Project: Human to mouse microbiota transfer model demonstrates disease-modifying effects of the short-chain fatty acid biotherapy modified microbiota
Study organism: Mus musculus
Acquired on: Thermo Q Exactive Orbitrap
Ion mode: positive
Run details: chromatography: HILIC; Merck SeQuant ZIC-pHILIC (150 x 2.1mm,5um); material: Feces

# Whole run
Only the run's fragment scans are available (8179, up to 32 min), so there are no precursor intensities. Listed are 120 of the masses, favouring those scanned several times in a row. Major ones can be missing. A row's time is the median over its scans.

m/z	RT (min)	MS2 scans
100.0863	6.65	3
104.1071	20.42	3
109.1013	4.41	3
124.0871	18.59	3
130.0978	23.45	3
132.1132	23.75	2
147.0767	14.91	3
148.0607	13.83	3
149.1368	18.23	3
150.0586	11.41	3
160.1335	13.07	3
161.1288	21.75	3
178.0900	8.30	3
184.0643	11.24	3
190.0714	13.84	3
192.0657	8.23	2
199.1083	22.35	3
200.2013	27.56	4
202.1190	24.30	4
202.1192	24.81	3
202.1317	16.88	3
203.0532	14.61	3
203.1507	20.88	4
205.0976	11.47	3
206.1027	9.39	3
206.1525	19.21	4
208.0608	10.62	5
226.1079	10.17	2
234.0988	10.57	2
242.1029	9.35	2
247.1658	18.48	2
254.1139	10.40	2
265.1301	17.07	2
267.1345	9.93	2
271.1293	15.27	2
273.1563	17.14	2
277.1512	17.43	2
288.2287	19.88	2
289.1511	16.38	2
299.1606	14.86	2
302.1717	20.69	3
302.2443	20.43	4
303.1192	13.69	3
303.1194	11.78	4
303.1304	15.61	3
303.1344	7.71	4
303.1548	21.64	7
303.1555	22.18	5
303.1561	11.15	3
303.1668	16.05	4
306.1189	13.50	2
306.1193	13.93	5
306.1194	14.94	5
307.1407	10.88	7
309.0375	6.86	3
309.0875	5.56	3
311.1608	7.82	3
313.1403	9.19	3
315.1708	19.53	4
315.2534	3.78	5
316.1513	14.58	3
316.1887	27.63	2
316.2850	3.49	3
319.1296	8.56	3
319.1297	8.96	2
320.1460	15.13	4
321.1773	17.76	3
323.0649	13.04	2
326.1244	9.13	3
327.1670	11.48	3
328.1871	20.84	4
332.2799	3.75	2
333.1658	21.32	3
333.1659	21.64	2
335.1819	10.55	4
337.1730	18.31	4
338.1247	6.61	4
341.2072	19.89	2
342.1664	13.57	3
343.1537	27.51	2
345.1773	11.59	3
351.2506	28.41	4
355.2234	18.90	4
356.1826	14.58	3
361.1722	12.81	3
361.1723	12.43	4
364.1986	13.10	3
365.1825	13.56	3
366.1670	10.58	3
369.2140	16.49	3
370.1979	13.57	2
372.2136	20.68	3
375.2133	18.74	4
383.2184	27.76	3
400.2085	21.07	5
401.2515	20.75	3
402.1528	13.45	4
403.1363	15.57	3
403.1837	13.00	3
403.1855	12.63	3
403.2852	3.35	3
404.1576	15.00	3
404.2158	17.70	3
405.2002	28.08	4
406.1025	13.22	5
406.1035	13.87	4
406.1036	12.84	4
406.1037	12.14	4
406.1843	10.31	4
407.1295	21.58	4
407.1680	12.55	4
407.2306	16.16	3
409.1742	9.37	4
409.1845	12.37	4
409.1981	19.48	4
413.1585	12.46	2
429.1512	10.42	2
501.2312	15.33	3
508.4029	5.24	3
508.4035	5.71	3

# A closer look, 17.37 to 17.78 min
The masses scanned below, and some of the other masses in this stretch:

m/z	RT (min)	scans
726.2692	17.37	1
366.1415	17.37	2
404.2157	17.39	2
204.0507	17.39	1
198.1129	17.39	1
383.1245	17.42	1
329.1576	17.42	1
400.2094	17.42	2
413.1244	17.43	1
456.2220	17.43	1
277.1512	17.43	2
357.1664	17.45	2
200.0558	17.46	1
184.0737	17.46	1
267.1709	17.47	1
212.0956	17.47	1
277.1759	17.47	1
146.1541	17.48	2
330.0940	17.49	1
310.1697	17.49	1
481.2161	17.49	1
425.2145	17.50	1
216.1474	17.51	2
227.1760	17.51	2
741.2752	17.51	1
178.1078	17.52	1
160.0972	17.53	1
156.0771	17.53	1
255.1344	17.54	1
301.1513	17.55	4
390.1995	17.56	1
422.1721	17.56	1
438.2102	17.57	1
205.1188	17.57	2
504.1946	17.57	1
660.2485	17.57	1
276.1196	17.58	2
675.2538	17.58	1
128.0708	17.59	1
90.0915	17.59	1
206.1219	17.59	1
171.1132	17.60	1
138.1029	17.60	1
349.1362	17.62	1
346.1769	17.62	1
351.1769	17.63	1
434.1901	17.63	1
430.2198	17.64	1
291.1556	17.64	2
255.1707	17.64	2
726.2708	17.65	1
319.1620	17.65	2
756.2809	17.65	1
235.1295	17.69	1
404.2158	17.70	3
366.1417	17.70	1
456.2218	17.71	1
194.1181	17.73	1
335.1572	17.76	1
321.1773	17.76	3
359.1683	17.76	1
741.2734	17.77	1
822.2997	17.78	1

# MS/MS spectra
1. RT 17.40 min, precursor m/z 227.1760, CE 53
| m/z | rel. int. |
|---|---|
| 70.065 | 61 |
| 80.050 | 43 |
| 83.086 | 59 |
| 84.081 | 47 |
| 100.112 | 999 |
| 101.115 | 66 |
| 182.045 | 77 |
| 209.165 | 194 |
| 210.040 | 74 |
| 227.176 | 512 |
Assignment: The ion is C12H23N2O2+.
Peaks: 70.065 C4H8N+ | 80.050 C5H6N+ | 83.086 C6H11+ | 84.081 C5H10N+ | 100.112 C6H14N+ | 209.165 C12H21N2O+ | 227.176 C12H23N2O2+ precursor

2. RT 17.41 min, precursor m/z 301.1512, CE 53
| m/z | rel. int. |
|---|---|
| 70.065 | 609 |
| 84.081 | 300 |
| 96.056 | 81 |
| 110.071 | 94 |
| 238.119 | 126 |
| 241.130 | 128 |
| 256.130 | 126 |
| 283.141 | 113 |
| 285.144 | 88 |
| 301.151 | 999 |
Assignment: The ion is C12H21N4O5+. Class: Carboxylic acids and derivatives.
Peaks: 70.065 C4H8N+ | 84.081 C5H10N+ | 96.056 C4H6N3+ | 110.071 C5H8N3+ | 238.119 C11H16N3O3+ | 241.130 C10H17N4O3+ | 256.130 C11H18N3O4+ | 283.141 C12H19N4O4+ | 301.151 C12H21N4O5+ precursor

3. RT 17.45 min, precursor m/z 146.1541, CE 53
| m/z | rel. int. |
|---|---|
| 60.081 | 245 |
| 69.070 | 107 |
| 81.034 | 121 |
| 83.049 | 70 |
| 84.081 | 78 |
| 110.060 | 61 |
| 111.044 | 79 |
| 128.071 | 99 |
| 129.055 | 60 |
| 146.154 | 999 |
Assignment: C8H20NO+; most likely C8H20NO as [M]+. No structure assigned.

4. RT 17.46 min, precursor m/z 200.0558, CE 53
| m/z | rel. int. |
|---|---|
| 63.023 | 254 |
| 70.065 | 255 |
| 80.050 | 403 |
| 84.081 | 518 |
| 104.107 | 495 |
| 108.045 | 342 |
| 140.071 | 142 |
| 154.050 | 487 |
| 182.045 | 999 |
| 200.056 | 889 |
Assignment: C8H10NO5+; most likely C8H9NO5 as [M+H]+. No structure assigned.
Peaks: 63.023 C5H3+ | 70.065 C4H8N+ | 80.050 C5H6N+ | 84.081 C5H10N+ | 108.045 C6H6NO+ | 154.050 C7H8NO3+ | 182.045 C8H8NO4+ | 200.056 C8H10NO5+ precursor

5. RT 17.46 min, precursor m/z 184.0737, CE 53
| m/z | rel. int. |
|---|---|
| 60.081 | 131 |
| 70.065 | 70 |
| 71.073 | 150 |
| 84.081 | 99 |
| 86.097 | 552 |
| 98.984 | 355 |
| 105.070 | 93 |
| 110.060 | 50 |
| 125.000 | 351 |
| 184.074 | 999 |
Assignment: The ion is C5H15NO4P+.
Peaks: 60.081 C3H10N+ | 70.065 C4H8N+ | 84.081 C5H10N+ | 86.097 C5H12N+ | 98.984 H4O4P+ | 125.000 C2H6O4P+ | 184.074 C5H15NO4P+ precursor

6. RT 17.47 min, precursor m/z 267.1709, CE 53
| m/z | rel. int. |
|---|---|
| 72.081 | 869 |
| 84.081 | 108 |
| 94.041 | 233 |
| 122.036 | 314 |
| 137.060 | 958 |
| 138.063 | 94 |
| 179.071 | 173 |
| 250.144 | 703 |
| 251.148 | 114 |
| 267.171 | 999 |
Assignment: Likely COc1cc(CCC(=O)NCCCCN)ccc1O (C14H22N2O3, [M+H]+). Class: Phenols.
Peaks: 72.081 C4H10N+ (*CCCCN) | 84.081 C5H10N+ | 94.041 C6H6O+• | 122.036 C7H6O2+• | 137.060 C8H9O2+ (*Cc1ccc(O)c(OC)c1) | 179.071 C10H11O3+ (*C(=O)CCc1ccc(O)c(OC)c1) | 250.144 C14H20NO3+ | 267.171 C14H23N2O3+ precursor
Structure candidates for C14H22N2O3 [M+H]+, most likely first: 74% COc1cc(CCC(=O)NCCCCN)ccc1O | 26% not listed

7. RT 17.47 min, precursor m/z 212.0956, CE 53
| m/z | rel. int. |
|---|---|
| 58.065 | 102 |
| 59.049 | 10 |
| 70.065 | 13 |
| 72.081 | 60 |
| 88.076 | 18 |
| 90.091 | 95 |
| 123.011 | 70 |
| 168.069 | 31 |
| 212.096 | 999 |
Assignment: The ion is C7H18NO4S+. Class: Organic sulfonic acids and derivatives.
Peaks: 58.065 C3H8N+ | 59.049 C3H7O+ | 70.065 C4H8N+ | 72.081 C4H10N+ | 88.076 C4H10NO+ | 90.091 C4H12NO+ | 123.011 C3H7O3S+ | 168.069 C5H14NO3S+ | 212.096 C7H18NO4S+ precursor

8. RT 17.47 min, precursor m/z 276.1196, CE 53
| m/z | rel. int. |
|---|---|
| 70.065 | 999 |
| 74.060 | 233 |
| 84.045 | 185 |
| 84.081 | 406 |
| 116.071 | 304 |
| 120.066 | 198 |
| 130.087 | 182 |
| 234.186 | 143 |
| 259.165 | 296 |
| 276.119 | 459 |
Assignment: C10H18N3O6+; most likely C10H17N3O6 as [M+H]+. No structure assigned.
Peaks: 70.065 C4H8N+ | 74.060 C3H8NO+ | 84.045 C4H6NO+ | 84.081 C5H10N+ | 116.071 C5H10NO2+ | 120.066 C4H10NO3+ | 130.087 C6H12NO2+ | 276.119 C10H18N3O6+ precursor

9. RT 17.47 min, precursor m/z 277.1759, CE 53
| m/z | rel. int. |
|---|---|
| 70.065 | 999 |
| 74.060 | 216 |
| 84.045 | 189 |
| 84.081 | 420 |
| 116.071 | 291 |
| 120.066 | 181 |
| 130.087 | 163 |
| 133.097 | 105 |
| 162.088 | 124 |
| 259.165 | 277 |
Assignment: Ion formula probably C12H25N2O5+. Class: Carboxylic acids and derivatives. The spectrum may be mixed.
Peaks: 70.065 C4H8N+ | 74.060 C3H8NO+ | 84.045 C4H6NO+ | 84.081 C5H10N+ | 116.071 C5H10NO2+ | 120.066 C4H10NO3+ | 130.087 C6H12NO2+ | 133.097 C5H13N2O2+ | 259.165 C12H23N2O4+

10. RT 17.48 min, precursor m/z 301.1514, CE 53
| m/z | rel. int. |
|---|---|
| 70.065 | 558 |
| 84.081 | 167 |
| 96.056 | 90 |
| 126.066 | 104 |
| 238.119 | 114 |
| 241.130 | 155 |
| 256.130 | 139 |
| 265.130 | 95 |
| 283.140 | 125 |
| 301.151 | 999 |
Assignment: The ion is C12H21N4O5+. Class: Carboxylic acids and derivatives.
Peaks: 70.065 C4H8N+ | 84.081 C5H10N+ | 96.056 C4H6N3+ | 126.066 C5H8N3O+ | 238.119 C11H16N3O3+ | 241.130 C10H17N4O3+ | 256.130 C11H18N3O4+ | 265.130 C12H17N4O3+ | 283.140 C12H19N4O4+ | 301.151 C12H21N4O5+ precursor

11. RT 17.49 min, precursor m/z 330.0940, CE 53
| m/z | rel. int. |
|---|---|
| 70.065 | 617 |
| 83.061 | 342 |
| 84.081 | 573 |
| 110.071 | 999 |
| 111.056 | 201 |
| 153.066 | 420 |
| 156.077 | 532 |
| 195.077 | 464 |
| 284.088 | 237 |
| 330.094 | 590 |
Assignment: The ion is C12H16N3O8+. Class: Carboxylic acids and derivatives.
Peaks: 70.065 C4H8N+ | 83.061 C4H7N2+ | 84.081 C5H10N+ | 110.071 C5H8N3+ | 111.056 C5H7N2O+ | 153.066 C7H9N2O2+ | 156.077 C6H10N3O2+ | 195.077 C9H11N2O3+ | 284.088 C11H14N3O6+ | 330.094 C12H16N3O8+ precursor

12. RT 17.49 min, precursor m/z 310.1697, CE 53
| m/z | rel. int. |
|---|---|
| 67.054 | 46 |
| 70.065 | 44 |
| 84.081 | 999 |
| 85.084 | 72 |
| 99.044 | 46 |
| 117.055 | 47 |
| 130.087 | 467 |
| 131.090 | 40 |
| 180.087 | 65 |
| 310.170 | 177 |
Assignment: C12H25N2O7+; most likely C12H24N2O7 as [M+H]+. No structure assigned. What was isolated is the M+1 isotope of that ion.

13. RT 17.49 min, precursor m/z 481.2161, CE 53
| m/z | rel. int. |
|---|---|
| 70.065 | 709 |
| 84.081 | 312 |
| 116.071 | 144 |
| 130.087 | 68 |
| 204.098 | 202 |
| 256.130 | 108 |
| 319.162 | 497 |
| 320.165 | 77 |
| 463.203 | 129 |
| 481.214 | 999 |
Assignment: Small ions: 130.087 C6H12NO2+, 116.071 C5H10NO2+, 84.081 C5H10N+, 70.065 C4H8N+. Possible markers: 84.081 (lysine or pipecolate immonium), 70.065 (proline immonium). No formula scored well. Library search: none.

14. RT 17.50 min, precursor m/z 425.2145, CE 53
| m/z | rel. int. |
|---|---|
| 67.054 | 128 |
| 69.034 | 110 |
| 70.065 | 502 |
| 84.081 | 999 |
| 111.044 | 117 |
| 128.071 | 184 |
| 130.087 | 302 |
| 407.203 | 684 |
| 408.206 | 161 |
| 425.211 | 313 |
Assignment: Ion formula probably C18H29N6O6+. The call may need more than this one scan.
Peaks: 67.054 C5H7+ | 69.034 C4H5O+ | 70.065 C4H8N+ | 84.081 C5H10N+ | 111.044 C6H7O2+ | 128.071 C6H10NO2+ | 130.087 C6H12NO2+ | 407.203 C18H27N6O5+ | 425.211 C18H29N6O6+ precursor
Structure candidates for C18H28N6O6 [M+H]+, most likely first: 22% Ser-Arg-Tyr, NC(N)=NCCCC(NC(=O)C(N)CO)C(=O)NC(Cc1ccc(O)cc1)C(=O)O | 78% not listed

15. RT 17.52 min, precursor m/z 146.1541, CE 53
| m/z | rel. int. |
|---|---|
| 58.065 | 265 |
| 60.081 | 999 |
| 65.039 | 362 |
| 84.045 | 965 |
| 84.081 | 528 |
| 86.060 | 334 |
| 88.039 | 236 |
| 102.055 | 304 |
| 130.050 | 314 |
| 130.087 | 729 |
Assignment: The ion is C8H20NO+. Much of the strong signal is not assigned to this ion. The spectrum may be mixed.

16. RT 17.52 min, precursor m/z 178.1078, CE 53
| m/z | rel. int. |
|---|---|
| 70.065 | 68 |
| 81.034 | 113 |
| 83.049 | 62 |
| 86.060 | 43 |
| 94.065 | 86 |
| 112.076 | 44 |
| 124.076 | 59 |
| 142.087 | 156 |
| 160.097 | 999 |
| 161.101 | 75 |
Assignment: C7H16NO4+; most likely C7H15NO4 as [M+H]+. No structure assigned. Class: Organooxygen compounds.
Peaks: 70.065 C4H8N+ | 81.034 C5H5O+ | 83.049 C5H7O+ | 86.060 C4H8NO+ | 94.065 C6H8N+ | 112.076 C6H10NO+ | 124.076 C7H10NO+ | 142.087 C7H12NO2+ | 160.097 C7H14NO3+

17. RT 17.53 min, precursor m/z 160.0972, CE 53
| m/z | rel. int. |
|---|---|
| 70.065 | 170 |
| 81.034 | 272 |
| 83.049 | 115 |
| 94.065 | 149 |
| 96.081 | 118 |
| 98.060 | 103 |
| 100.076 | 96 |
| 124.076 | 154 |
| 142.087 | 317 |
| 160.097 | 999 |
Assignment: The ion is C7H14NO3+.
Peaks: 70.065 C4H8N+ | 81.034 C5H5O+ | 83.049 C5H7O+ | 94.065 C6H8N+ | 96.081 C6H10N+ | 98.060 C5H8NO+ | 100.076 C5H10NO+ | 124.076 C7H10NO+ | 142.087 C7H12NO2+ | 160.097 C7H14NO3+ precursor

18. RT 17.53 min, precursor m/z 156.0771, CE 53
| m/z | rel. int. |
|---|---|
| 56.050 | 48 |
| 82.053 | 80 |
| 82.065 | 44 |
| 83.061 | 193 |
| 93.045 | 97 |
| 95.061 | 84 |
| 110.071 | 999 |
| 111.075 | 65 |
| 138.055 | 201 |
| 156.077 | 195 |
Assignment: Tentative: histidine (C6H9N3O2, [M+H]+), c1nc[nH]c1CC(N)C(=O)O, or a close isomer. Class: Carboxylic acids and derivatives.
Peaks: 56.050 C3H6N+ | 83.061 C4H7N2+ | 93.045 C5H5N2+ | 95.061 C5H7N2+ | 110.071 C5H8N3+ | 156.077 C6H10N3O2+ precursor

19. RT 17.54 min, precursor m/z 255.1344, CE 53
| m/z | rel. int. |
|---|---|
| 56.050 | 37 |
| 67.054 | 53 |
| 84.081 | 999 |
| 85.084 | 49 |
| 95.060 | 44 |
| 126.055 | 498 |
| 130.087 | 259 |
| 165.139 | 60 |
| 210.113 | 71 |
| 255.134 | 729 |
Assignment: C12H19N2O4+; most likely C12H18N2O4 as [M+H]+. No structure assigned. Class: Carboxylic acids and derivatives.
Peaks: 67.054 C5H7+ | 84.081 C5H10N+ | 95.060 C5H7N2+ | 126.055 C6H8NO2+ | 130.087 C6H12NO2+ | 165.139 C10H17N2+ | 210.113 C11H16NO3+ | 255.134 C12H19N2O4+ precursor
Structure candidates, most likely first: 12% NC(CCCC[n+]1cc(O)cc(CO)c1)C(=O)O as [M]+ | 10% Pyridosine, Cc1cc(=O)c(O)cn1CCCCC(N)C(=O)O as [M+H]+ | 4% Cc1c(O)c(=O)ccn1CCCCC(N)C(=O)O as [M+H]+ | 74% not listed

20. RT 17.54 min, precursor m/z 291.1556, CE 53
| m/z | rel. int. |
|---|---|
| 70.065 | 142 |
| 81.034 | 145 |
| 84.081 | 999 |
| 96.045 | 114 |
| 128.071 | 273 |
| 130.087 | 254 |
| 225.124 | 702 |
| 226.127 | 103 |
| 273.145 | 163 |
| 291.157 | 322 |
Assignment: The ion is C12H23N2O6+.
Peaks: 70.065 C4H8N+ | 81.034 C5H5O+ | 84.081 C5H10N+ | 96.045 C5H6NO+ | 128.071 C6H10NO2+ | 130.087 C6H12NO2+ | 225.124 C11H17N2O3+ | 273.145 C12H21N2O5+ | 291.157 C12H23N2O6+ precursor

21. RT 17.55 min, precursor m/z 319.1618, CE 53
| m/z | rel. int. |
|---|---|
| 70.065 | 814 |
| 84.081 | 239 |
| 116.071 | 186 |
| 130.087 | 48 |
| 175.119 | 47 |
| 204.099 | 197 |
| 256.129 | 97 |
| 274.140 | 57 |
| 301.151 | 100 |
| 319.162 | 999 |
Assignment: The ion is C12H23N4O6+. Class: Carboxylic acids and derivatives.
Peaks: 70.065 C4H8N+ | 84.081 C5H10N+ | 116.071 C5H10NO2+ | 130.087 C6H12NO2+ | 175.119 C6H15N4O2+ | 204.099 C7H14N3O4+ | 256.129 C11H18N3O4+ | 274.140 C11H20N3O5+ | 301.151 C12H21N4O5+ | 319.162 C12H23N4O6+ precursor

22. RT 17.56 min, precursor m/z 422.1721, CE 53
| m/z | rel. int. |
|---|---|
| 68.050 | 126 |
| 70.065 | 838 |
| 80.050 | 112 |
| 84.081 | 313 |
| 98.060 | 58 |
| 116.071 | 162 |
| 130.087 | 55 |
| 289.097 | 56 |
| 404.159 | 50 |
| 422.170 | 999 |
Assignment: Candidate ion formulas, none certain: C23H24N3O5+, score 0.83. The first would be C23H23N3O5 as [M+H]+. Assuming C23H24N3O5+: assigned product ions: 289.097 C18H13N2O2+, 130.087 C6H12NO2+, 116.071 C5H10NO2+, 98.060 C5H8NO+, 84.081 C5H10N+, 80.050 C5H6N+, 70.065 C4H8N+, 68.050 C4H6N+. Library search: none.

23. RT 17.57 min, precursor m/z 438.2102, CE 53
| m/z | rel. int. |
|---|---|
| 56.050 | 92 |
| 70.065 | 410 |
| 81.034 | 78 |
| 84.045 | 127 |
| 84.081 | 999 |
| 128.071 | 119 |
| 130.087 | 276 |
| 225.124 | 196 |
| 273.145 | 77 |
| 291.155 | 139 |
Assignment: Small ions: 130.087 C6H12NO2+, 128.071 C6H10NO2+, 84.081 C5H10N+, 84.045 C4H6NO+, 81.034 C5H5O+, 70.065 C4H8N+, 56.050 C3H6N+. Possible markers: 84.081 (lysine or pipecolate immonium), 70.065 (proline immonium). Candidate ion formulas, none certain: C17H32N3O10+, score 0.17. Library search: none.

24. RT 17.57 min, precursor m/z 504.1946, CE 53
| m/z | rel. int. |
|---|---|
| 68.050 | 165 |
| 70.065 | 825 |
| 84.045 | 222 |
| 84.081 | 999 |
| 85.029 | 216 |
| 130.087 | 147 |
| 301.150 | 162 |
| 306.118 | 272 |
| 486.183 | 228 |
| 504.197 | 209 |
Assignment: Neutral losses: H2O to 486.183. Candidate ion formulas, none certain: C18H34NO15+, score 0.64. Assuming C18H34NO15+: assigned ions: 486.183 C18H32NO14+, 306.118 C12H20NO8+, 301.150 C11H25O9+, 130.087 C6H12NO2+, 85.029 C4H5O2+, 84.081 C5H10N+, 84.045 C4H6NO+, 70.065 C4H8N+, 68.050 C4H6N+. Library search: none.

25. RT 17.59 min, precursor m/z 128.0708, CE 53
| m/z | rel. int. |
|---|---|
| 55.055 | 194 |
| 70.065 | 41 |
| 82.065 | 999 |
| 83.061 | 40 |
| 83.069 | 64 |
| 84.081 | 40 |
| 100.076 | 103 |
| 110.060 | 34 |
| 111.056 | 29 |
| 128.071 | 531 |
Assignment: The ion is C6H10NO2+. Possibly formed in the source.
Peaks: 55.055 C4H7+ | 70.065 C4H8N+ | 82.065 C5H8N+ | 84.081 C5H10N+ | 100.076 C5H10NO+ | 128.071 C6H10NO2+ precursor

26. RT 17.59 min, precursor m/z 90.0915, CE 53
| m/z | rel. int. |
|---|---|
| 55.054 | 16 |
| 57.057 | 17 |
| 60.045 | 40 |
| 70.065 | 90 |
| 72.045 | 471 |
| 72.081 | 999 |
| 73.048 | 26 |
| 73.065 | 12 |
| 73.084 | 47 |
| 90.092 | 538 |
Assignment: [M+H]+ of C4H11NO; a weak lead is Dimethylethanolamine, CN(C)CCO or something close to it. Class: Organonitrogen compounds.
Peaks: 60.045 C2H6NO+ | 72.081 C4H10N+ | 90.092 C4H12NO+ precursor
Structure candidates for C4H11NO [M+H]+, most likely first: 43% Dimethylethanolamine, CN(C)CCO | 57% not listed

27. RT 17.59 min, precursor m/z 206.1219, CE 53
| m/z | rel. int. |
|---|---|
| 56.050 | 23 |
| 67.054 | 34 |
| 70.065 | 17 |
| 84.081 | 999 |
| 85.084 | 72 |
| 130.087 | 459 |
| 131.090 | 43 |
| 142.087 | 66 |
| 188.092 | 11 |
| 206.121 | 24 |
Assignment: C8H17N2O4+; most likely C8H16N2O4 as [M+H]+. No structure assigned. Class: Carboxylic acids and derivatives. What was isolated is the M+1 isotope of that ion.

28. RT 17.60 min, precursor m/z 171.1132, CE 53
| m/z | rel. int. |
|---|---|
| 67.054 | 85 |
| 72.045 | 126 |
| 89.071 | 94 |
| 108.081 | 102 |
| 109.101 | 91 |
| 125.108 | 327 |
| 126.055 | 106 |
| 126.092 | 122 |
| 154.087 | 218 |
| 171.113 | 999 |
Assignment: The ion is C8H15N2O2+. Class: Carboxylic acids and derivatives.
Peaks: 67.054 C5H7+ | 72.045 C3H6NO+ | 89.071 C3H9N2O+ | 108.081 C7H10N+ | 125.108 C7H13N2+ | 126.055 C6H8NO2+ | 126.092 C7H12NO+ | 154.087 C8H12NO2+ | 171.113 C8H15N2O2+ precursor

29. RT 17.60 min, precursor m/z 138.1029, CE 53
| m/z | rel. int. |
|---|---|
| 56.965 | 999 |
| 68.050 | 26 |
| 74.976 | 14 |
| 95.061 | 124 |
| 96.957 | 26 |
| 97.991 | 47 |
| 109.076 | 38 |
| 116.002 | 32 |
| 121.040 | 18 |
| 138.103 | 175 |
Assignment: Ion formula probably C7H12N3+. Much of the strong signal is not assigned to this ion.

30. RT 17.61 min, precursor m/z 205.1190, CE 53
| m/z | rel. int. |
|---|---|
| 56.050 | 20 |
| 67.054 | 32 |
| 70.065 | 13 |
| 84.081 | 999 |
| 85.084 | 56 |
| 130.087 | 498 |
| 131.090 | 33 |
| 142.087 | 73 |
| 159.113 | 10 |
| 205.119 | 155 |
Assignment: C8H17N2O4+; most likely C8H16N2O4 as [M+H]+. No structure assigned. Class: Carboxylic acids and derivatives.
Peaks: 84.081 C5H10N+ | 130.087 C6H12NO2+ | 142.087 C7H12NO2+ | 205.119 C8H17N2O4+ precursor
Structure candidates for C8H16N2O4 [M+H]+, most likely first: 28% CML - carboxymethyl lysine, NC(CCCCNCC(=O)O)C(=O)O | 72% not listed

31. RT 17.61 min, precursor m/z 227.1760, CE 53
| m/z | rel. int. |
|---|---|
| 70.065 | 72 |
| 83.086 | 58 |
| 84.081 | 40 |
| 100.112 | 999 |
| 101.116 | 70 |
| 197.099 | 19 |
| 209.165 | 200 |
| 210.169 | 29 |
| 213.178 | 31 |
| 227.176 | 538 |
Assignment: The ion is C12H23N2O2+.
Peaks: 70.065 C4H8N+ | 83.086 C6H11+ | 100.112 C6H14N+ | 209.165 C12H21N2O+ | 227.176 C12H23N2O2+ precursor

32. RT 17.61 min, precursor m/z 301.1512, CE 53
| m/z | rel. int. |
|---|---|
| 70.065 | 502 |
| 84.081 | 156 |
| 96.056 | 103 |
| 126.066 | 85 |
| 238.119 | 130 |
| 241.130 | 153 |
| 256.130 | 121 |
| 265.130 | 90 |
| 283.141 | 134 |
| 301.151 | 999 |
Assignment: The ion is C12H21N4O5+. Class: Carboxylic acids and derivatives.
Peaks: 70.065 C4H8N+ | 84.081 C5H10N+ | 96.056 C4H6N3+ | 126.066 C5H8N3O+ | 238.119 C11H16N3O3+ | 241.130 C10H17N4O3+ | 256.130 C11H18N3O4+ | 265.130 C12H17N4O3+ | 283.141 C12H19N4O4+ | 301.151 C12H21N4O5+ precursor

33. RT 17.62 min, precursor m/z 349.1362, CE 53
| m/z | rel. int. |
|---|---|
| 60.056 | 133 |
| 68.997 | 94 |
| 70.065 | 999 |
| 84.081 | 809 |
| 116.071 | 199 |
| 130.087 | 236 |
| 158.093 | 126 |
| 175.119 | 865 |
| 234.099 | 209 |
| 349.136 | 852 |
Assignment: Candidate ion formulas, none certain: C12H21N4O8+, score 0.87. The first would be C12H20N4O8 as [M+H]+. Assuming C12H21N4O8+: fragment formulas: 175.119 C6H15N4O2+, 158.093 C6H12N3O2+, 130.087 C6H12NO2+, 116.071 C5H10NO2+, 84.081 C5H10N+, 70.065 C4H8N+, 68.997 C3HO2+. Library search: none.

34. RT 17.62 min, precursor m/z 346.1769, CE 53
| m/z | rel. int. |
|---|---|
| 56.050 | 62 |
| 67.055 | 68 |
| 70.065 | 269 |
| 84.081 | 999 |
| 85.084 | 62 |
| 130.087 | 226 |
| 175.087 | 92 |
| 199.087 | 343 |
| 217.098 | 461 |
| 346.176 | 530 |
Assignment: Candidate ion formulas, none certain: C18H24N3O4+, score 0.83. The first would be C18H23N3O4 as [M+H]+. Assuming C18H24N3O4+: assigned ions: 217.098 C12H13N2O2+, 199.087 C12H11N2O+, 175.087 C10H11N2O+, 130.087 C6H12NO2+, 84.081 C5H10N+, 70.065 C4H8N+, 67.055 C5H7+, 56.050 C3H6N+. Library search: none.

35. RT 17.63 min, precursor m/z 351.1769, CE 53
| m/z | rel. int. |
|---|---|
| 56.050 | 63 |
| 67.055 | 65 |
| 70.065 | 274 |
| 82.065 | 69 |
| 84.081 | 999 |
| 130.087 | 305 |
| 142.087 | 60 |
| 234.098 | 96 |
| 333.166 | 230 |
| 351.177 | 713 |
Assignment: C14H27N2O8+; most likely C14H26N2O8 as [M+H]+. No structure assigned.
Peaks: 56.050 C3H6N+ | 67.055 C5H7+ | 70.065 C4H8N+ | 82.065 C5H8N+ | 84.081 C5H10N+ | 130.087 C6H12NO2+ | 142.087 C7H12NO2+ | 234.098 C9H16NO6+ | 333.166 C14H25N2O7+ | 351.177 C14H27N2O8+ precursor

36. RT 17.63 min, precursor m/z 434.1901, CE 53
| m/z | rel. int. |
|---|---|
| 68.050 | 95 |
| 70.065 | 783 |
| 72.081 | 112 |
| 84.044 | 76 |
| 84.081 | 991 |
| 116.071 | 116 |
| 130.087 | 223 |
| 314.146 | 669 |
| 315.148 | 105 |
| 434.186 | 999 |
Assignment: Small ions: 130.087 C6H12NO2+, 116.071 C5H10NO2+, 84.081 C5H10N+, 84.044 C4H6NO+, 72.081 C4H10N+, 70.065 C4H8N+, 68.050 C4H6N+. Possible markers: 84.081 (lysine or pipecolate immonium), 70.065 (proline immonium). Candidate ion formulas, none certain: C25H28N3O2S+, score 0.40; C19H29N3NaO7+, score 0.21. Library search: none.

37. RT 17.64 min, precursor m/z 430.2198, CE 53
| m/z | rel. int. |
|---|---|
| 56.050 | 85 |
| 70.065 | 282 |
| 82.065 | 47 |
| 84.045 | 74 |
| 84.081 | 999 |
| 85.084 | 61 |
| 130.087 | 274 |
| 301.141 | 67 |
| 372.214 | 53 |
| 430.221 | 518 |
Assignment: Small ions: 130.087 C6H12NO2+, 84.081 C5H10N+, 84.045 C4H6NO+, 70.065 C4H8N+, 56.050 C3H6N+. Possible markers: 84.081 (lysine or pipecolate immonium), 70.065 (proline immonium). Candidate ion formulas, none certain: C20H36N3O3S2+, score 0.48; C19H32N3O8+, score 0.11. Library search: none.

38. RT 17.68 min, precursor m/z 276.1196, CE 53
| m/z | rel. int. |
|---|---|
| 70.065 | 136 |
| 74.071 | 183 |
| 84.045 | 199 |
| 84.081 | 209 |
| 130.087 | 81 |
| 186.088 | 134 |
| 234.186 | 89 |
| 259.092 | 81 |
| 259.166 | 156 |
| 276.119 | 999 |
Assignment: The ion is C10H18N3O6+.
Peaks: 70.065 C4H8N+ | 84.045 C4H6NO+ | 84.081 C5H10N+ | 130.087 C6H12NO2+ | 186.088 C7H12N3O3+ | 259.092 C10H15N2O6+ | 276.119 C10H18N3O6+ precursor

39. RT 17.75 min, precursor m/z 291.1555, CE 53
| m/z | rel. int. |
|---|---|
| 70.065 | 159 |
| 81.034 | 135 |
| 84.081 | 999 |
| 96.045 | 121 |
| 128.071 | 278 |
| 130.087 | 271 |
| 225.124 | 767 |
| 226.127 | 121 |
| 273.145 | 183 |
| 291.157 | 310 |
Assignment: The ion is C12H23N2O6+.
Peaks: 70.065 C4H8N+ | 81.034 C5H5O+ | 84.081 C5H10N+ | 96.045 C5H6NO+ | 128.071 C6H10NO2+ | 130.087 C6H12NO2+ | 225.124 C11H17N2O3+ | 273.145 C12H21N2O5+ | 291.157 C12H23N2O6+ precursor

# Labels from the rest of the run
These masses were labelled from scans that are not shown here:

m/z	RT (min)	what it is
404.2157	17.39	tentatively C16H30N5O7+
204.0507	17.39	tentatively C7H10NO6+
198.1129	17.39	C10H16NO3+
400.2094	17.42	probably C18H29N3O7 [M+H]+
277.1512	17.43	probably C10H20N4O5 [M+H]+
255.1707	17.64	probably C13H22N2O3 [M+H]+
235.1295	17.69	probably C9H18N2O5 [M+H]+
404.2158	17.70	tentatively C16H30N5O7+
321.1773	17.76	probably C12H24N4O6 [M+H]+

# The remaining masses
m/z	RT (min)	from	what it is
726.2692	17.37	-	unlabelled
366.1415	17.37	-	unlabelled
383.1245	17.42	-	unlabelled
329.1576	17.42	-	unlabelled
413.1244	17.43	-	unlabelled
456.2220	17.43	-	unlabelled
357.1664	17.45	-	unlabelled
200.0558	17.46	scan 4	probably C8H9NO5 [M+H]+
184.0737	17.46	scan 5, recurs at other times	C5H15NO4P+ (perhaps background, or a peak's tail)
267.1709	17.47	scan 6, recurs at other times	likely COc1cc(CCC(=O)NCCCCN)ccc1O, C14H22N2O3 [M+H]+ (perhaps background, or a peak's tail)
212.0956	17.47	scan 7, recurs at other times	C7H18NO4S+ (perhaps background, or a peak's tail)
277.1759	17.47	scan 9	tentatively C12H25N2O5+ (the spectrum may be mixed)
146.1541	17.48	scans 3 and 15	probably C8H20NO [M]+
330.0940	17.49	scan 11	C12H16N3O8+
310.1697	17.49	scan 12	perhaps an isotope peak of C12H25N2O7+
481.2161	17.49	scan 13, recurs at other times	unlabelled (perhaps background, or a peak's tail)
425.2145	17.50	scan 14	tentatively C18H29N6O6+
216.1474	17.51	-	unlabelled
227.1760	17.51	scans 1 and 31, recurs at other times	C12H23N2O2+ (perhaps background, or a peak's tail)
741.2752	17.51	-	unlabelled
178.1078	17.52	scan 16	probably C7H15NO4 [M+H]+
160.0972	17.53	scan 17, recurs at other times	C7H14NO3+ (perhaps background, or a peak's tail)
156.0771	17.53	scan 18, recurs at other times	tentatively histidine or an isomer, C6H9N3O2 [M+H]+ (perhaps background, or a peak's tail)
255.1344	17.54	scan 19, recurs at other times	probably C12H18N2O4 [M+H]+ (perhaps background, or a peak's tail)
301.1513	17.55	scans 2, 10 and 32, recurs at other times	C12H21N4O5+ (perhaps background, or a peak's tail)
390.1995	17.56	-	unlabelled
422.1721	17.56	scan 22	unlabelled
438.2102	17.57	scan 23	unlabelled
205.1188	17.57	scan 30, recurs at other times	probably C8H16N2O4 [M+H]+ (perhaps background, or a peak's tail)
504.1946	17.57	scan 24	unlabelled
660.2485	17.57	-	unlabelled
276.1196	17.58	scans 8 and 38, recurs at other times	probably C10H17N3O6 [M+H]+ (perhaps background, or a peak's tail)
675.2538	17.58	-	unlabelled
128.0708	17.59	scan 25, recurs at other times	C6H10NO2+ (perhaps background, or a peak's tail)
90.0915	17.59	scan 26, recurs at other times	tentatively Dimethylethanolamine or an isomer, C4H11NO [M+H]+ (perhaps background, or a peak's tail)
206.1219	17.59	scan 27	perhaps an isotope peak of C8H17N2O4+
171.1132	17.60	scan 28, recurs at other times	C8H15N2O2+ (perhaps background, or a peak's tail)
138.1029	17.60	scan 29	tentatively C7H12N3+ (the spectrum may be mixed)
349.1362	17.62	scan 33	unlabelled
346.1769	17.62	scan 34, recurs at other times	unlabelled (perhaps background, or a peak's tail)
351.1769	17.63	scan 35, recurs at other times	probably C14H26N2O8 [M+H]+ (perhaps background, or a peak's tail)
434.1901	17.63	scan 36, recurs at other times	unlabelled (perhaps background, or a peak's tail)
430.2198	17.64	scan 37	unlabelled
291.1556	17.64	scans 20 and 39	C12H23N2O6+
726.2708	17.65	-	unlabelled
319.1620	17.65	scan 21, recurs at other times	C12H23N4O6+ (perhaps background, or a peak's tail)
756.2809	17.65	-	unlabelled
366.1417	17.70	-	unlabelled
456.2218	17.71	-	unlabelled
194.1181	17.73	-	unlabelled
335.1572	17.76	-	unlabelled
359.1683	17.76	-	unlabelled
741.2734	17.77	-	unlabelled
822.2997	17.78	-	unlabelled